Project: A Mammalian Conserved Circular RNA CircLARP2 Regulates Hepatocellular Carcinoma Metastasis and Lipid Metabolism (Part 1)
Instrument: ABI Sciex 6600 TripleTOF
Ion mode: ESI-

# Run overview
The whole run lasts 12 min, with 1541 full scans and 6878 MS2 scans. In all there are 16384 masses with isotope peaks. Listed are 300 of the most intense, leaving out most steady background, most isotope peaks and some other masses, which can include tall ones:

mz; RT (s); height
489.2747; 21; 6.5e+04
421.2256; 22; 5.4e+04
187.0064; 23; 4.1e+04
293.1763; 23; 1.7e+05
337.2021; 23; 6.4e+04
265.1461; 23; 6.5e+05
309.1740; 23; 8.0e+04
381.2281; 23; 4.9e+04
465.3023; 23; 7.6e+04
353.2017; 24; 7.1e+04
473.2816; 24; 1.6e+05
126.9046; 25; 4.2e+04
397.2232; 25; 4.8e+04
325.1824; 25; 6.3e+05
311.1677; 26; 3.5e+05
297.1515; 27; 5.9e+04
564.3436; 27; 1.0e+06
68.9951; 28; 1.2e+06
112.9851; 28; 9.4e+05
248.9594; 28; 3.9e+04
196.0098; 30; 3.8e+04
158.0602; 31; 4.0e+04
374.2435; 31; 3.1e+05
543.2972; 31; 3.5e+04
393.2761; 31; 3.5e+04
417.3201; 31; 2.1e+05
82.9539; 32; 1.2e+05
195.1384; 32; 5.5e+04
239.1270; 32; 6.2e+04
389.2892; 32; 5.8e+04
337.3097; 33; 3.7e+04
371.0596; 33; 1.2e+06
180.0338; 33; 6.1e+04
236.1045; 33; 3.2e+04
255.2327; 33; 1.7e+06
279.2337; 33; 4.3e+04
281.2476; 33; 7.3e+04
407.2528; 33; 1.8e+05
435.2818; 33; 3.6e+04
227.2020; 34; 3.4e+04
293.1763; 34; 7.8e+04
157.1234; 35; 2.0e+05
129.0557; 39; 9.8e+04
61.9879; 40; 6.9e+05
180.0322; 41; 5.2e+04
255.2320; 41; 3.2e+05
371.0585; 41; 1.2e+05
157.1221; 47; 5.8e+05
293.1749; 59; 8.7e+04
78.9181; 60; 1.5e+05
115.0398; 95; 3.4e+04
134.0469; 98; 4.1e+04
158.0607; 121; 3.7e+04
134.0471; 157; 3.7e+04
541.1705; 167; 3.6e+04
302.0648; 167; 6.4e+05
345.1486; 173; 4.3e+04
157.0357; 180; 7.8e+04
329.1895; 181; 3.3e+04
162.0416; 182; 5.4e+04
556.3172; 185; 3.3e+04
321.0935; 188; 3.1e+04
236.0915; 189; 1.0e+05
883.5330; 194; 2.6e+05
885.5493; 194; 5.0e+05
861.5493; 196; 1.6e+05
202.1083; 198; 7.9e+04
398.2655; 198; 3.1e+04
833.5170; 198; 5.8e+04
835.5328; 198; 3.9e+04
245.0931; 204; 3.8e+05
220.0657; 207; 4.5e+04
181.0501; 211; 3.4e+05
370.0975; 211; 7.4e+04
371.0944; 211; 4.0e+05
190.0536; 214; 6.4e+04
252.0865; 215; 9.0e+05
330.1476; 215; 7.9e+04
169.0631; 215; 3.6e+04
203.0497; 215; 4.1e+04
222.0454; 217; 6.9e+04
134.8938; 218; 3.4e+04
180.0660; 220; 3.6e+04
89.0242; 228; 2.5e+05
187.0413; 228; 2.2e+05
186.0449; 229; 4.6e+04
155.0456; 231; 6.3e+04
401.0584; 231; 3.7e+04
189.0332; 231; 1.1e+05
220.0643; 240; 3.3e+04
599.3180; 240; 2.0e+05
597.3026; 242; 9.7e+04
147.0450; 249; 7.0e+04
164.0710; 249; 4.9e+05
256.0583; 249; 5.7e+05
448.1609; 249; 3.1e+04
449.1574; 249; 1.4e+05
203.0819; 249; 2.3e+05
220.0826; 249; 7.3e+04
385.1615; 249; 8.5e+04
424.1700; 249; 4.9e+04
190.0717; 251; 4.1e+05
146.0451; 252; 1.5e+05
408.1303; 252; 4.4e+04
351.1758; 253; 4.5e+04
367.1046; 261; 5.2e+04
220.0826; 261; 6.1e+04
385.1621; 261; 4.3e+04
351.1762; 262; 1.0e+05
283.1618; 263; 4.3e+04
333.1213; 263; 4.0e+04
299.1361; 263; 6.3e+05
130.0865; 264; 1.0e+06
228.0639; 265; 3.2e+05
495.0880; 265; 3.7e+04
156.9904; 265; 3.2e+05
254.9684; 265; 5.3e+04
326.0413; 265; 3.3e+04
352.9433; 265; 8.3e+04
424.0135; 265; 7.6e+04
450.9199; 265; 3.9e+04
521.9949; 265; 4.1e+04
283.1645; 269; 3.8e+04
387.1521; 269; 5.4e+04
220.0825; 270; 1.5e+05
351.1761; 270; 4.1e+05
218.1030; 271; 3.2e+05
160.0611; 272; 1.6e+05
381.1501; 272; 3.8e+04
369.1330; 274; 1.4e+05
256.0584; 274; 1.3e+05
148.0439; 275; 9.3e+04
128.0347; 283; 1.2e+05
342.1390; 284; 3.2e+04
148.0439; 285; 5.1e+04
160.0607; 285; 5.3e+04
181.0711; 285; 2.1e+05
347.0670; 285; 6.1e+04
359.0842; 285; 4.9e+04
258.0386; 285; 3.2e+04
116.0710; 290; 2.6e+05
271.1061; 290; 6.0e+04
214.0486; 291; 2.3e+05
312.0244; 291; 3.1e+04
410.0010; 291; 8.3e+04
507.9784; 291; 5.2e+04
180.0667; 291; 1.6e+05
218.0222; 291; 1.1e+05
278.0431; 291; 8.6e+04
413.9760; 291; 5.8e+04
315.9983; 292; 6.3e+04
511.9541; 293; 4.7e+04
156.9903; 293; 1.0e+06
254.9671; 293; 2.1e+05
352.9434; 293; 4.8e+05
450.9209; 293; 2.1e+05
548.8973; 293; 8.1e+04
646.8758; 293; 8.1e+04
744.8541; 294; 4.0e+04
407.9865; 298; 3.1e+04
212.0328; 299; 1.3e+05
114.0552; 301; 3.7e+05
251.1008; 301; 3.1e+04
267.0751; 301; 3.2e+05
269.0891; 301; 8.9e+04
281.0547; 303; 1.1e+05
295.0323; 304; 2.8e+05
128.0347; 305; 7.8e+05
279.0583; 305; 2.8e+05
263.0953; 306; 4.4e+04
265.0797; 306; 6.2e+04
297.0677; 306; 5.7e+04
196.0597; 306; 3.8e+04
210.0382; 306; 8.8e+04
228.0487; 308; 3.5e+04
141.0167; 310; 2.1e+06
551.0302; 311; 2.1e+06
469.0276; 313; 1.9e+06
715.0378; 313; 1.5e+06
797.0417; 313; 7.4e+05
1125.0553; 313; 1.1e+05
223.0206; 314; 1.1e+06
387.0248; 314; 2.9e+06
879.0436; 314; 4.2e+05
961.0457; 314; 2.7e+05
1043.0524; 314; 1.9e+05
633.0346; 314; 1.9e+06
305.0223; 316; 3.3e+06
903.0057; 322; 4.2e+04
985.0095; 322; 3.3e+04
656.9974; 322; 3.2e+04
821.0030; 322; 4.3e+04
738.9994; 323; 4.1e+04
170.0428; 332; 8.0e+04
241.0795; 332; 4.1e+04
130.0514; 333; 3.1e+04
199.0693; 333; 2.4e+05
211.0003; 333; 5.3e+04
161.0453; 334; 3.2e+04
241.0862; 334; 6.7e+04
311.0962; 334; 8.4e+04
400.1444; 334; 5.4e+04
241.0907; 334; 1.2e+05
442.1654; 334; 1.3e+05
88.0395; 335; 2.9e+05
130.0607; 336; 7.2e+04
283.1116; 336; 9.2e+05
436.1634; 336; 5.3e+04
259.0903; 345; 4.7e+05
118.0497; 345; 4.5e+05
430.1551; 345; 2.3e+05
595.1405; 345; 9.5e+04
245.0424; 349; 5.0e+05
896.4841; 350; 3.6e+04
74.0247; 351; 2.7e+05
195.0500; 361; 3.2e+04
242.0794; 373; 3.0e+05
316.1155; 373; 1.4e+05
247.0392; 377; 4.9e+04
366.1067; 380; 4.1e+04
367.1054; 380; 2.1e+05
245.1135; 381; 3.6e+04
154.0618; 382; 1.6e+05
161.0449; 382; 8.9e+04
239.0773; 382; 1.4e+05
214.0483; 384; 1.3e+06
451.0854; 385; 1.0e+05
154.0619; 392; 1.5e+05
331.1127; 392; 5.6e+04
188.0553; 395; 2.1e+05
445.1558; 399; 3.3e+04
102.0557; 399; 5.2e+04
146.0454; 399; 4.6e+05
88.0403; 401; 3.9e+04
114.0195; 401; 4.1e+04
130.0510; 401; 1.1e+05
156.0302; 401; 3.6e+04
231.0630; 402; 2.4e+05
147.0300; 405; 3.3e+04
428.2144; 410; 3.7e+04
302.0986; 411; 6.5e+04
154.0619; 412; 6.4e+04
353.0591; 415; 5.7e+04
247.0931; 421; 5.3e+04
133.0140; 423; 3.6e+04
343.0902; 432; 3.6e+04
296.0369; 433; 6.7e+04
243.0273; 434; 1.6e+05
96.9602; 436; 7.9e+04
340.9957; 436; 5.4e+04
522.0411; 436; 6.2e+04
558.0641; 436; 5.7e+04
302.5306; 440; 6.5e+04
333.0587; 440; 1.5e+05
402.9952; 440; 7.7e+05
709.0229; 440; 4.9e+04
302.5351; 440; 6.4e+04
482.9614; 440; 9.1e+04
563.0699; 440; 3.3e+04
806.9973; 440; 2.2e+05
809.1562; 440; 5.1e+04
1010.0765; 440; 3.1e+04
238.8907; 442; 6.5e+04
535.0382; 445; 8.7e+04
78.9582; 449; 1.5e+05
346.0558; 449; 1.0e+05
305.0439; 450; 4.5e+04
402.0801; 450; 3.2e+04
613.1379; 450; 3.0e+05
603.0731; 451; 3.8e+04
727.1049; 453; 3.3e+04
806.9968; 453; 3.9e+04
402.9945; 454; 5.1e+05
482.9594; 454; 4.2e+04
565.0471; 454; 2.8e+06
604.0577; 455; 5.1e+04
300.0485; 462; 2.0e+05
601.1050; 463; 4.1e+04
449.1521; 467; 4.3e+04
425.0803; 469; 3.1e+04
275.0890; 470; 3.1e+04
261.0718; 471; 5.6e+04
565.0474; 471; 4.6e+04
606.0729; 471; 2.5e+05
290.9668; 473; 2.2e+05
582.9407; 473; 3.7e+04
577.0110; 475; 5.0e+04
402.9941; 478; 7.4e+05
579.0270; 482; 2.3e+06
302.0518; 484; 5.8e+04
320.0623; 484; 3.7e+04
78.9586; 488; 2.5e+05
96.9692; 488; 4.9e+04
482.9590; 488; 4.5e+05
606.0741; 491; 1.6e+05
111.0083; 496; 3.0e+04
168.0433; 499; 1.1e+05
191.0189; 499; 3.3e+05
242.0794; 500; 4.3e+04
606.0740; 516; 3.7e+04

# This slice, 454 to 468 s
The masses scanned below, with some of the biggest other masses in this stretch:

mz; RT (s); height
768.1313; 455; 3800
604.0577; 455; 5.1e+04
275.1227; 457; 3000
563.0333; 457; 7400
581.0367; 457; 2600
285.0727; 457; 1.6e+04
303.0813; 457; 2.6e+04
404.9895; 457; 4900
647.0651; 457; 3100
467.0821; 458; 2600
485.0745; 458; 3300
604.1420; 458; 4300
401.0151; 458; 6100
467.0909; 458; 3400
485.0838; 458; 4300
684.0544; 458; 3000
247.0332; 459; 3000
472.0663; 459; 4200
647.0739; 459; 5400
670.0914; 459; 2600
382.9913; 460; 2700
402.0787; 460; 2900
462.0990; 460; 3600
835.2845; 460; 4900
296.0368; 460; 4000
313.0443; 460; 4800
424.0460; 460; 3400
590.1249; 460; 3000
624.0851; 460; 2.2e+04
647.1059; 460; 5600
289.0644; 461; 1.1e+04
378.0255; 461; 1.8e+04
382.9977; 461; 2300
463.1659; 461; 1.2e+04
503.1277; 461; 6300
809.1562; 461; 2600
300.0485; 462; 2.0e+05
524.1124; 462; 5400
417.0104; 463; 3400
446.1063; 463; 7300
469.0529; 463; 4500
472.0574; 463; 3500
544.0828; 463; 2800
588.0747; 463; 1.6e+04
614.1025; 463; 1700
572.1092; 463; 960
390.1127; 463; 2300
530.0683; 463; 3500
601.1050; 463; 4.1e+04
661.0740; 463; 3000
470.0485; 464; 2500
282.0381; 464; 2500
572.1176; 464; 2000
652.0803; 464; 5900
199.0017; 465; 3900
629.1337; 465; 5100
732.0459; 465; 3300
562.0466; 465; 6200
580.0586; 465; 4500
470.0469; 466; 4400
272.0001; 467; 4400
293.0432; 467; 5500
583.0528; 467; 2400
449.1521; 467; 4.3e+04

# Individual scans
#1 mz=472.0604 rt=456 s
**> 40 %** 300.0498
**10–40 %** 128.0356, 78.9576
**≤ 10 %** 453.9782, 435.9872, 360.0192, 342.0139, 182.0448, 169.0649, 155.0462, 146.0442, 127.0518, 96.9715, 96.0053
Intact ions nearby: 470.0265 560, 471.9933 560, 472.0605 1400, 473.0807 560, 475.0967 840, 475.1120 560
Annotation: Candidate ion formulas, none certain: C25H15NO7P- 0.11.

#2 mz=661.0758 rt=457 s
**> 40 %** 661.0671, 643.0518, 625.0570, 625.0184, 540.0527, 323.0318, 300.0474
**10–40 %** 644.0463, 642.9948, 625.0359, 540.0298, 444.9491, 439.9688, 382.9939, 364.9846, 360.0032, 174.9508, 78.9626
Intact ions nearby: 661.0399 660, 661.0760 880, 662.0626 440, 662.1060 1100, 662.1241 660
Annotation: Precursor loses NH3 to 644.0463, 2 H2O to 625.0570.

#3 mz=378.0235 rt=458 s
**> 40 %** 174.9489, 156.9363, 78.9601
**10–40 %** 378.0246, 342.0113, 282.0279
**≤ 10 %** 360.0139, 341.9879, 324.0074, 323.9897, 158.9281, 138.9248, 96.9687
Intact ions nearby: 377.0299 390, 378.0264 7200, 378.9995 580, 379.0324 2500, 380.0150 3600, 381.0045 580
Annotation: Likely inorganic or metal-containing ion. Confidence 0.80.

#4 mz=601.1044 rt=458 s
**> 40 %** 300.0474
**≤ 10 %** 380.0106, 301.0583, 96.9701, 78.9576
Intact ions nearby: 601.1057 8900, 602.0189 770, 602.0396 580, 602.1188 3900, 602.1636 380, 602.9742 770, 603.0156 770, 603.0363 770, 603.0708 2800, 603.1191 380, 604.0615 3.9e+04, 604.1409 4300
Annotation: Ion formula C16H31N2O18P2-; adduct and structure open. Confidence 0.98. Class: Organooxygen compounds.
Assigned peaks:
- 78.9576 O3P-
- 300.0474 C8H15NO9P-

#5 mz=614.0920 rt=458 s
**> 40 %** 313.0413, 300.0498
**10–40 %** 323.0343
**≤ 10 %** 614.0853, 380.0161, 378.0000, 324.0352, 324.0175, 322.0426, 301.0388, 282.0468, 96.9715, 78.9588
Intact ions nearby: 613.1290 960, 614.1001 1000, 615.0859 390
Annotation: Candidate ion formulas, none certain: C24H25NO16P- 0.09.

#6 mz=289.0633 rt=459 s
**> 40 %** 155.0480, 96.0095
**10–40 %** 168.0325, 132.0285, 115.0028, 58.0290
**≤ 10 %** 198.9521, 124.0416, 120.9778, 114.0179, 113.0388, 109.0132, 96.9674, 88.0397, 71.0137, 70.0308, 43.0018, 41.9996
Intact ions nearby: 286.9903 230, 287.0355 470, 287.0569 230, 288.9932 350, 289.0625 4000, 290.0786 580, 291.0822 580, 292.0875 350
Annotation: Fragments with one fitting formula: 115.0028 C4H3O4-, 96.0095 C4H2NO2-, 88.0397 C3H6NO2-, 71.0137 C3H3O2-, 70.0308 C3H4NO-, 58.0290 C2H4NO-.

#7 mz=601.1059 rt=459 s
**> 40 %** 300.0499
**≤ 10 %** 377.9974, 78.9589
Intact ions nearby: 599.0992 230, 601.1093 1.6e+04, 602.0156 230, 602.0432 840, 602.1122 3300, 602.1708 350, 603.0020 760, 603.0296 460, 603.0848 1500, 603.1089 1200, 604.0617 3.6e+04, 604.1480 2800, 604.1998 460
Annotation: Ion formula C16H31N2O18P2-; adduct and structure open. Confidence 0.98.

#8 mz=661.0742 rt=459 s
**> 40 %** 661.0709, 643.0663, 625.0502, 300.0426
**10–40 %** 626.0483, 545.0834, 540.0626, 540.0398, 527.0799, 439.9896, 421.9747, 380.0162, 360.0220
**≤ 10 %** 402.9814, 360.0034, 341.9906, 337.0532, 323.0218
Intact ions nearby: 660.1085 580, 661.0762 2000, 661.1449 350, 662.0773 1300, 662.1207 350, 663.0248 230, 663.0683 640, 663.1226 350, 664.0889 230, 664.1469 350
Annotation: Precursor loses H2O to 643.0663, 2 H2O to 625.0502.

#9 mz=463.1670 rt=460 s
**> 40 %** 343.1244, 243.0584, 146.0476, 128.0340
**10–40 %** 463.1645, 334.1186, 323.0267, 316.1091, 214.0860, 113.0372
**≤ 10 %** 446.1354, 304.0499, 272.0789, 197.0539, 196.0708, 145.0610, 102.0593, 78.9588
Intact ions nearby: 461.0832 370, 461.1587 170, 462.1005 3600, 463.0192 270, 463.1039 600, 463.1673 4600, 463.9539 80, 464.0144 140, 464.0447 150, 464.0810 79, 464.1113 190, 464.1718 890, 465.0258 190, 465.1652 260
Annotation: Likely formula C17H28N4O11 ([M-H]-, ion C17H27N4O11-). A better scan would help confirm this. Confidence 0.88.
Assigned peaks:
- 145.0610 C5H9N2O3-
- 196.0708 C8H10N3O3-
- 272.0789 C11H14NO7-
- 463.1645 precursor

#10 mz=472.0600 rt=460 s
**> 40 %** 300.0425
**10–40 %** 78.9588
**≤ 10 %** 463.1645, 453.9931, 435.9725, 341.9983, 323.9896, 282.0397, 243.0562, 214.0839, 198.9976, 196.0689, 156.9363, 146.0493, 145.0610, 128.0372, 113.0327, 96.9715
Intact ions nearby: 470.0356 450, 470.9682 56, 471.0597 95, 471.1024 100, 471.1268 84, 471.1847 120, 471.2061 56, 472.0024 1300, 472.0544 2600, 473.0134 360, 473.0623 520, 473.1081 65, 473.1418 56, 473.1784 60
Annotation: Likely metal adduct ion. Confidence 0.53.

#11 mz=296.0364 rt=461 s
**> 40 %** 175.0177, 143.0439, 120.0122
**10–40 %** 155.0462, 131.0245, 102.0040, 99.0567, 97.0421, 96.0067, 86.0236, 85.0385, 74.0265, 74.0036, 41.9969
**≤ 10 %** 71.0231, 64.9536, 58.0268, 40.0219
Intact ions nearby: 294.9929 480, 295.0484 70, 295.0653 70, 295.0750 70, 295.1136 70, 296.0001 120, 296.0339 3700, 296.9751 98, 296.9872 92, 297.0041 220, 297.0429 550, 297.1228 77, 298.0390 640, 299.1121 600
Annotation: Likely Cystinylglycine, NC(CSSCC(N)C(=O)NCC(=O)O)C(=O)O or a close isomer (C8H15N3O5S2, [M-H]-). Confidence 0.75. Class: Carboxylic acids and derivatives.
Assigned peaks:
- 64.9536 HS2-
- 86.0236 C3H4NO2-
- 97.0421 C4H5N2O-
- 99.0567 C4H7N2O-
- 120.0122 C3H6NO2S-
- 155.0462 C6H7N2O3-
- 175.0177 C5H7N2O3S-

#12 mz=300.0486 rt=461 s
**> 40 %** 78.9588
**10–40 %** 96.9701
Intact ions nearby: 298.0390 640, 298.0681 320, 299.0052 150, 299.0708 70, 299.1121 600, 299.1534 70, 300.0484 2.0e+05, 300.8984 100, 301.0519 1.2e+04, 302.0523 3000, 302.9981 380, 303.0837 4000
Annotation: Tentatively N-Acetyl-D-Glucosamine 6-Phosphate, CC(=O)NC1C(O)OC(COP(=O)(O)O)C(O)C1O (C8H16NO9P, [M-H]-). Confidence 0.61.
Assigned peaks:
- 78.9588 O3P-
- 96.9701 H2O4P-
Chance of each structure for C8H16NO9P [M-H]-:
- N-Acetyl-D-Glucosamine 6-Phosphate, CC(=O)NC1C(O)OC(COP(=O)(O)O)C(O)C1O, p=0.61
- CC(=O)NC(C=O)C(O)C(O)C(O)COP(=O)(O)O, p=0.07
- other, p=0.32

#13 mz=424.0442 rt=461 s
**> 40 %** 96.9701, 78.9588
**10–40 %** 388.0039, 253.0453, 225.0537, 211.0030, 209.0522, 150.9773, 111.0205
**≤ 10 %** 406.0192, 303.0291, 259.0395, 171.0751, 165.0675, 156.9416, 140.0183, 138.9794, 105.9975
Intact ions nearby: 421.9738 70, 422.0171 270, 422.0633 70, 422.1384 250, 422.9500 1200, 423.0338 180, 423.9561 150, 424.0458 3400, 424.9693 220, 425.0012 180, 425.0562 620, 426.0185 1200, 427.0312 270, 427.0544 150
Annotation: Best ion formula, uncertain: C11H16N5O9P2-. A better scan would help confirm this. Confidence 0.73.
Assigned peaks:
- 78.9588 O3P-
- 96.9701 H2O4P-
- 138.9794 C2H4O5P-
Chance of each structure for C11H17N5O9P2 [M-H]-:
- CNc1ncnc2c1ncn2C1CC(OP(=O)(O)O)C(COP(=O)(O)O)O1, p=0.27
- Nc1ncnc2c1ncn2C1CC(COP(=O)(O)OP(=O)(O)O)C(O)C1O, p=0.06
- other, p=0.67

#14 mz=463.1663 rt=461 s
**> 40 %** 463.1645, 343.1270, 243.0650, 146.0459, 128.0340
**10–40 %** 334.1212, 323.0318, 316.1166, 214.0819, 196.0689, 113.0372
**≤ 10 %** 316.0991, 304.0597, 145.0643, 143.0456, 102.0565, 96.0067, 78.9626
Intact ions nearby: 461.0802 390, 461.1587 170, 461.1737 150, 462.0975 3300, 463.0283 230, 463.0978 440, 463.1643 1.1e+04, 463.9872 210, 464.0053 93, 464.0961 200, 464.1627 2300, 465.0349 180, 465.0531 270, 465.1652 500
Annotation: Likely formula C17H28N4O11 ([M-H]-, ion C17H27N4O11-). Confidence 0.93.
Assigned peaks:
- 102.0565 C4H8NO2-
- 143.0456 C5H7N2O3-
- 146.0459 C5H8NO4-
- 214.0819 C8H12N3O4-
- 243.0650 C14H11O4-
- 316.0991 C8H18N3O10-
- 316.1166 C12H18N3O7-
- 463.1645 precursor
Chance of each structure for C17H28N4O11 [M-H]-:
- CC(=O)NC1C(NC(=O)CC(N)C(=O)NC(CCC(=O)O)C(=O)O)OC(CO)C(O)C1O (in silico), p=0.11
- other, p=0.89

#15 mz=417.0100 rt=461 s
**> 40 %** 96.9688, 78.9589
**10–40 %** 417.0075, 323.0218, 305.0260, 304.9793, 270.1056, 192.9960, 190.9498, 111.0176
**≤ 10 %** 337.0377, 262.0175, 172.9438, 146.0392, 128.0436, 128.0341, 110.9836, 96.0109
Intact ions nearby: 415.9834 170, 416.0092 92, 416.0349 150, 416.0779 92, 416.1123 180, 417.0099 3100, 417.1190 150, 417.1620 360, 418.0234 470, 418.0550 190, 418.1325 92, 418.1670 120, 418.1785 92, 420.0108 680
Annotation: Likely formula C10H16N2O12P2 ([M-H]-, ion C10H15N2O12P2-). A better scan would help confirm this. Confidence 0.88.
Assigned peaks:
- 78.9589 O3P-
- 96.9688 H2O4P-
- 128.0341 C5H6NO3-
- 417.0075 precursor
Chance of each structure for C10H16N2O12P2 [M-H]-:
- COP(=O)(O)OP(=O)(O)OCC1OC(n2ccc(=O)[nH]c2=O)C(O)C1O, p=0.23
- COP(=O)(O)OC1C(COP(=O)(O)O)OC(n2ccc(=O)[nH]c2=O)C1O, p=0.06
- Cc1cn(C2OC(COP(=O)(O)OP(=O)(O)O)C(O)C2O)c(=O)[nH]c1=O, p=0.04
- CC1(O)C(O)C(COP(=O)(O)OP(=O)(O)O)OC1n1ccc(=O)[nH]c1=O, p=0.04
- O=c1ccn(C2OC(COP(=O)(O)OP(=O)(O)O)C(CO)C2O)c(=O)[nH]1, p=0.04
- other, p=0.59

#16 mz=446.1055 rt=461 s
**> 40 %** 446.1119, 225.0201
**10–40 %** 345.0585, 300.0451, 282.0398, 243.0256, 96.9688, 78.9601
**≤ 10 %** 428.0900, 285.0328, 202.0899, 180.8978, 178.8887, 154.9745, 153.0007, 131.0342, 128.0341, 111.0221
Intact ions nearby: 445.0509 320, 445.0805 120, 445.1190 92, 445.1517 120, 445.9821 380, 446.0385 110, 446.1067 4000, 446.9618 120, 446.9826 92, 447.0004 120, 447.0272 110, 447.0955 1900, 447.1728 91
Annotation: Precursor loses C6H10O4 to 300.0451, C8H13NO5 to 243.0256. Candidate ion formulas, none certain: C19H25ClNO7S- 0.10.

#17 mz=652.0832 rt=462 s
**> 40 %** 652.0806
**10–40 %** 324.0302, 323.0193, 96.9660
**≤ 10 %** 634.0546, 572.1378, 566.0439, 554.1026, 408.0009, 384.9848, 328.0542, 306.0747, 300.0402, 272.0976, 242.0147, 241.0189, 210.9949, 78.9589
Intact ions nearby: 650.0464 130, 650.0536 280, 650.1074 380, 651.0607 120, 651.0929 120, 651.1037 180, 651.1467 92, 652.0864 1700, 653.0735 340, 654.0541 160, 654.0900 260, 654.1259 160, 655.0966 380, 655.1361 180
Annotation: Best ion formula, uncertain: C19H24N7O15P2-. Confidence 0.58.
Assigned peaks:
- 78.9589 O3P-
- 554.1026 C19H21N7O11P- (H3PO4 lost)
- 566.0439 C15H18N7O13P2- (C4H6O2 lost)
- 652.0806 precursor

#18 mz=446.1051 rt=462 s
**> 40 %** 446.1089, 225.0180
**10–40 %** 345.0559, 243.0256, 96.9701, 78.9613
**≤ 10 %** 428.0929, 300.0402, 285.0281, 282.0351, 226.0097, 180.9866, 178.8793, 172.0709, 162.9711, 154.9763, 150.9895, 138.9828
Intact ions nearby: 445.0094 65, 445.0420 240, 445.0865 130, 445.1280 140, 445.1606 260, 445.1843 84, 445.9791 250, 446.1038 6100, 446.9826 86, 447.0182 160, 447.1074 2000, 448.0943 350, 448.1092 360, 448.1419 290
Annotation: Likely formula C14H26NO13P ([M-H]-, ion C14H25NO13P-). Confidence 0.94.
Assigned peaks:
- 96.9701 H2O4P-
- 154.9763 C2H4O6P-
- 243.0256 C6H12O8P-
- 428.0929 C14H23NO12P- (H2O lost)
- 446.1089 precursor

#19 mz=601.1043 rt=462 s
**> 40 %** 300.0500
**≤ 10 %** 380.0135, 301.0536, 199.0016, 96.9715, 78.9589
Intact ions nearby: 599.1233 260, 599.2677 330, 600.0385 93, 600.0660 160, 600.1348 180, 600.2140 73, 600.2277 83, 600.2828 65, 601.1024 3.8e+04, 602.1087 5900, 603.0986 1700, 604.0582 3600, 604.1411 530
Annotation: Appears at about the same time as scan 12, and the two masses fit one molecule, C8H16NO9P, as [M-H]- there and [2M-H]- here. The ion is then C16H31N2O18P2-.

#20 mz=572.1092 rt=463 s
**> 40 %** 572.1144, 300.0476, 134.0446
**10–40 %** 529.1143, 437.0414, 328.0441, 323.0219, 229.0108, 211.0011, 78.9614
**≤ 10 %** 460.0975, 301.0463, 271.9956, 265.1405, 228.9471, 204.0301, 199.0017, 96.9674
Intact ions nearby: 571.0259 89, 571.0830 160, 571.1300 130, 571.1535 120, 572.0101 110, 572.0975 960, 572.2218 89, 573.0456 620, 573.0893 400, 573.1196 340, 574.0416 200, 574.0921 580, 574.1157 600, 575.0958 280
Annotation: Likely formula C19H24N7O12P ([M-H]-, ion C19H23N7O12P-). A better scan would help confirm this. Confidence 0.75.
Chance of each structure for C19H24N7O12P [M-H]-:
- Nc1ncnc2c1ncn2C1OC(CO)C(OP(=O)(O)OCC2OC(n3ccc(=O)[nH]c3=O)C(O)C2O)C1O, p=0.15
- Uridylyladenosine, Nc1ncnc2c1ncn2C1OC(COP(=O)(O)OC2C(CO)OC(n3ccc(=O)[nH]c3=O)C2O)C(O)C1O, p=0.09
- Nc1ncnc2c1ncn2C1OC(CO)C(O)C1OP(=O)(O)OCC1OC(n2ccc(=O)[nH]c2=O)C(O)C1O, p=0.08
- Nc1ncnc2c1ncn2C1OC(COP(=O)(O)OC2C(O)C(CO)OC2n2ccc(O)nc2=O)C(O)C1O, p=0.05
- Nc1ncnc2c1ncn2C1OC(COCC2OC(n3ccc(=O)[nH]c3=O)C(O)C2O)C(O)C1OP(=O)(O)O, p=0.03
- other, p=0.60

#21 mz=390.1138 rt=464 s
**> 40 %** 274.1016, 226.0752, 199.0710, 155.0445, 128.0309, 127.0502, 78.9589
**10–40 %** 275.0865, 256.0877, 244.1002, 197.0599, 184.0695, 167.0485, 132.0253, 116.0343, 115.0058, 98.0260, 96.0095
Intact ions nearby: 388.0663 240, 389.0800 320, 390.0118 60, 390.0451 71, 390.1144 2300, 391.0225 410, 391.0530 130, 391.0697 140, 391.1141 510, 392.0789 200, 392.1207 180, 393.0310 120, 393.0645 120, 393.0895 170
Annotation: Fragments with one fitting formula: 116.0343 C4H6NO3-, 98.0260 C4H4NO2-, 96.0095 C4H2NO2-.

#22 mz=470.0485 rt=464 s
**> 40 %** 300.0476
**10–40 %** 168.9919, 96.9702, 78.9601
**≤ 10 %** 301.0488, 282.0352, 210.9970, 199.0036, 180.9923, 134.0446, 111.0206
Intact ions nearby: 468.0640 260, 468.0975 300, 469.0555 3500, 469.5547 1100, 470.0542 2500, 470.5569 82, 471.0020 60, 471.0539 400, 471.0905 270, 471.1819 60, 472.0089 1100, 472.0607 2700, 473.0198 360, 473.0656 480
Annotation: Best ion formula, uncertain: C12H18N5O11P2-. Another ion of the same compound would help confirm this.

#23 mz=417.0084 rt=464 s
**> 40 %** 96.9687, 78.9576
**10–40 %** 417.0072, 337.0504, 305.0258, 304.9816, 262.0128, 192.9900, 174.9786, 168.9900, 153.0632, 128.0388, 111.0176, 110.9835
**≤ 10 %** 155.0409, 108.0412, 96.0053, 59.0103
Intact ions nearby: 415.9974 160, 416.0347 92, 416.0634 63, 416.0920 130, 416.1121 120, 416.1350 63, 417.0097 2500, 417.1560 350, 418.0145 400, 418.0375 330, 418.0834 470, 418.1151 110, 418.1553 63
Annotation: Likely formula C10H16N2O12P2 ([M-H]-, ion C10H15N2O12P2-). A better scan would help confirm this. Confidence 0.88.
Assigned peaks:
- 78.9576 O3P-
- 96.9687 H2O4P-
- 174.9786 C5H4O5P-
- 192.9900 C5H6O6P-
- 262.0128 C8H9NO7P-
- 417.0072 precursor
Chance of each structure for C10H16N2O12P2 [M-H]-:
- COP(=O)(O)OP(=O)(O)OCC1OC(n2ccc(=O)[nH]c2=O)C(O)C1O, p=0.23
- COP(=O)(O)OC1C(COP(=O)(O)O)OC(n2ccc(=O)[nH]c2=O)C1O, p=0.06
- Cc1cn(C2OC(COP(=O)(O)OP(=O)(O)O)C(O)C2O)c(=O)[nH]c1=O, p=0.04
- CC1(O)C(O)C(COP(=O)(O)OP(=O)(O)O)OC1n1ccc(=O)[nH]c1=O, p=0.04
- O=c1ccn(C2OC(COP(=O)(O)OP(=O)(O)O)C(CO)C2O)c(=O)[nH]1, p=0.04
- other, p=0.59

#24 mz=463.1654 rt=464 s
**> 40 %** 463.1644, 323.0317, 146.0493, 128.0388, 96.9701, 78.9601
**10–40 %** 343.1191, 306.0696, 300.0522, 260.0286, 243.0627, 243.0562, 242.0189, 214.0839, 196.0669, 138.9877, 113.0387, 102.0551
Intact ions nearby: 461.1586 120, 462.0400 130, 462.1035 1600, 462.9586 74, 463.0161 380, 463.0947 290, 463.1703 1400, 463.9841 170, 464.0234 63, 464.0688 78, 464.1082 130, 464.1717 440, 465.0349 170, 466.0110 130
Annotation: Likely formula C17H28N4O11 ([M-H]-, ion C17H27N4O11-). A better scan would help confirm this. Confidence 0.86.
Assigned peaks:
- 102.0551 C4H8NO2-
- 113.0387 C9H5-
- 214.0839 C8H12N3O4-
- 243.0627 C9H11N2O6-
- 300.0522 C15H10NO6-
- 463.1644 precursor

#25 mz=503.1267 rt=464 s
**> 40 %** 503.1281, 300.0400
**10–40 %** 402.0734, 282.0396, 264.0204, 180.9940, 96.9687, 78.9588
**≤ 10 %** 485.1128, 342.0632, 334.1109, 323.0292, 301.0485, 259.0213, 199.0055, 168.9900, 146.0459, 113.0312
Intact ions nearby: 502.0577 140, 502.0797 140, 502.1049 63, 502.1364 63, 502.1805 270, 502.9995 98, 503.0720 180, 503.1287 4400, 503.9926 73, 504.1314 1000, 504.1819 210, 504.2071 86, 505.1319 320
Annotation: Likely formula C16H29N2O14P ([M-H]-, ion C16H28N2O14P-). A better scan would help confirm this. Confidence 0.90.
Assigned peaks:
- 78.9588 O3P-
- 96.9687 H2O4P-
- 146.0459 C5H8NO4-
- 282.0396 C8H13NO8P-
- 485.1128 C16H26N2O13P- (H2O lost)
- 503.1281 precursor
Chance of each structure for C16H29N2O14P [M-H]-:
- diacetylchitobiose-6'-phosphate, CC(=O)NC1C(O)OC(CO)C(OC2OC(COP(=O)(O)O)C(O)C(O)C2NC(C)=O)C1O, p=0.13
- alpha-ManpAc-(1-P-6)-ManpAc, CC(=O)NC1C(O)OC(COP(=O)(O)OC2OC(CO)C(O)C(O)C2NC(C)=O)C(O)C1O, p=0.06
- CC(=O)NC1C(O)OC(COC2OC(CO)C(OP(=O)(O)O)C(O)C2NC(C)=O)C(O)C1O, p=0.04
- other, p=0.77

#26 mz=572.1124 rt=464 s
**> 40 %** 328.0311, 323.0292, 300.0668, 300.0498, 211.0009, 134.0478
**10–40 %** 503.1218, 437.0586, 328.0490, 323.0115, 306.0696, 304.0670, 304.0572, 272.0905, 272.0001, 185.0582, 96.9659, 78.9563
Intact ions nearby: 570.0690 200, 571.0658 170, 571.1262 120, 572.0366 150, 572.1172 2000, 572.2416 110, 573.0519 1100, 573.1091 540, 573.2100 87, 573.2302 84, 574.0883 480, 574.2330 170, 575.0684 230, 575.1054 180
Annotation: Best ion formula, uncertain: C19H23N7O12P-. A better scan would help confirm this. Confidence 0.75.

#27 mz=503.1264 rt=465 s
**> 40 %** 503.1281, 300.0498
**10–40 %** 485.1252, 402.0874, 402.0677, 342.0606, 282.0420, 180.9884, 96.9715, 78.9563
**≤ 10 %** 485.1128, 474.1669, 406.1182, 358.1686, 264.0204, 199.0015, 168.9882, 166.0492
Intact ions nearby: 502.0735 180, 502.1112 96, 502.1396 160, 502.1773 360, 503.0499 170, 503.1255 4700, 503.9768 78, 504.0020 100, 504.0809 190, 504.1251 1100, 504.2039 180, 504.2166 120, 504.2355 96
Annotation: Likely formula C16H29N2O14P ([M-H]-, ion C16H28N2O14P-). Confidence 0.93. Class: Organooxygen compounds.
Assigned peaks:
- 300.0498 C8H15NO9P-
- 342.0606 C10H17NO10P-
- 358.1686 C13H28NO10-
- 485.1128 C16H26N2O13P- (H2O lost)
- 503.1281 precursor
Chance of each structure for C16H29N2O14P [M-H]-:
- diacetylchitobiose-6'-phosphate, CC(=O)NC1C(O)OC(CO)C(OC2OC(COP(=O)(O)O)C(O)C(O)C2NC(C)=O)C1O, p=0.08
- alpha-ManpAc-(1-P-6)-ManpAc, CC(=O)NC1C(O)OC(COP(=O)(O)OC2OC(CO)C(O)C(O)C2NC(C)=O)C(O)C1O, p=0.05
- other, p=0.87

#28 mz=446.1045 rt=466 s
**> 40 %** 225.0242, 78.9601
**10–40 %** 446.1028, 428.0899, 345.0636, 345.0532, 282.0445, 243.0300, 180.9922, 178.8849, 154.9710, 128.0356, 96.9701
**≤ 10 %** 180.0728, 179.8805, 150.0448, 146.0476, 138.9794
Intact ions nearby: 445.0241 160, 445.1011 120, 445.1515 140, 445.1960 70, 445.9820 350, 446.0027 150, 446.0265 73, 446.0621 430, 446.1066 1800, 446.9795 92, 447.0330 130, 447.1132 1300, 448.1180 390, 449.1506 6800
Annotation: Likely formula C14H26NO13P ([M-H]-, ion C14H25NO13P-). A better scan would help confirm this. Confidence 0.90.
Assigned peaks:
- 78.9601 O3P-
- 96.9701 H2O4P-
- 128.0356 C5H6NO3-
- 138.9794 C2H4O5P-
- 180.9922 C4H6O6P-
- 225.0242 C6H9O9-
- 243.0300 C13H7O5-
- 282.0445 C8H12NO10-
- 446.1028 precursor

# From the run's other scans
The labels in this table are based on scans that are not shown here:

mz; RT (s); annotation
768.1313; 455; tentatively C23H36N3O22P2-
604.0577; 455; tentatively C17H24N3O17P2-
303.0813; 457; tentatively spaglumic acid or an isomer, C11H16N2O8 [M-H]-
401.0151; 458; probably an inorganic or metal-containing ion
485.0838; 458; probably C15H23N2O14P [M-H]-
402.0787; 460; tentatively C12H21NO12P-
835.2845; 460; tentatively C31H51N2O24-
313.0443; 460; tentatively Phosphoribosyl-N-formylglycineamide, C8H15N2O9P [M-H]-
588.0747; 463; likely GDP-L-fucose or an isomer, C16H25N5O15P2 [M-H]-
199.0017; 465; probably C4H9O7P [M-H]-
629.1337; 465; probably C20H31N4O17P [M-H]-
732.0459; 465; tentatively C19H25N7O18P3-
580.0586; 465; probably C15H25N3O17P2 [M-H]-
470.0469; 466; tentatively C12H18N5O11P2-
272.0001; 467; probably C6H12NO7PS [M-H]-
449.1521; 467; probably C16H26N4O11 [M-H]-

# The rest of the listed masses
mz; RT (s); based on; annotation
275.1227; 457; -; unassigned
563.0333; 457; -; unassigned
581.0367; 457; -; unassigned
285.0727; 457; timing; probably [M-H-H2O]- of the molecule that gives 303.0813 (tentatively spaglumic acid or an isomer)
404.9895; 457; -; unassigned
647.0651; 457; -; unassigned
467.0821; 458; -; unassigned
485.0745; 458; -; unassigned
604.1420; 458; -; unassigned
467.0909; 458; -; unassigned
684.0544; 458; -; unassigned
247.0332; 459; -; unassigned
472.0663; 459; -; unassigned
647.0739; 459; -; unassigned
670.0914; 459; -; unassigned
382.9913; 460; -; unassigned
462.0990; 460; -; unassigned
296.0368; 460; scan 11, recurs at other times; likely Cystinylglycine or an isomer, C8H15N3O5S2 [M-H]- (perhaps background, or a peak's tail)
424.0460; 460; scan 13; tentatively C11H16N5O9P2-
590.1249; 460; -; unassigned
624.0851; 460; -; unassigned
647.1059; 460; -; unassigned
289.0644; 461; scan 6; unassigned
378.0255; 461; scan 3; probably an inorganic or metal-containing ion
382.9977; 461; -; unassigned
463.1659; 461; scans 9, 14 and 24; probably C17H28N4O11 [M-H]-
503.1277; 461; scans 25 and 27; probably C16H29N2O14P [M-H]-
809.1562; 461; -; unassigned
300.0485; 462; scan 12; tentatively N-Acetyl-D-Glucosamine 6-Phosphate, C8H16NO9P [M-H]-
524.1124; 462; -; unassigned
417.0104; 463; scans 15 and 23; probably C10H16N2O12P2 [M-H]-
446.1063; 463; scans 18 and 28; probably C14H26NO13P [M-H]-
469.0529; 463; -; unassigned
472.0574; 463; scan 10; probably a metal adduct ion
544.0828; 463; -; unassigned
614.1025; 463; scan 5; unassigned
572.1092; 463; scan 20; probably C19H24N7O12P [M-H]-
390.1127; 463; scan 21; unassigned
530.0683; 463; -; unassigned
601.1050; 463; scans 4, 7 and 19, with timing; probably [2M-H]- of the molecule that gives 300.0485 (tentatively N-Acetyl-D-Glucosamine 6-Phosphate)
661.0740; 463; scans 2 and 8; unassigned
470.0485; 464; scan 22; tentatively C12H18N5O11P2-
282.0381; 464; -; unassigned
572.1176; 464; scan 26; tentatively C19H23N7O12P-
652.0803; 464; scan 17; tentatively C19H24N7O15P2-
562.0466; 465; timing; probably [M-H-H2O]- of the molecule that gives 580.0586 (C15H25N3O17P2)
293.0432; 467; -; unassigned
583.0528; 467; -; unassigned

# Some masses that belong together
- At 457 s, 2 masses probably come from one molecule, tentatively spaglumic acid or an isomer (C11H16N2O8): 303.0813 [M-H]- and 285.0727 [M-H-H2O]-.
- At 462 s, 2 masses probably come from one molecule, tentatively N-Acetyl-D-Glucosamine 6-Phosphate (C8H16NO9P): 300.0485 [M-H]- and 601.1050 [2M-H]-.
- At 465 s, 2 masses probably come from one molecule, C15H25N3O17P2: 580.0586 [M-H]- and 562.0466 [M-H-H2O]-.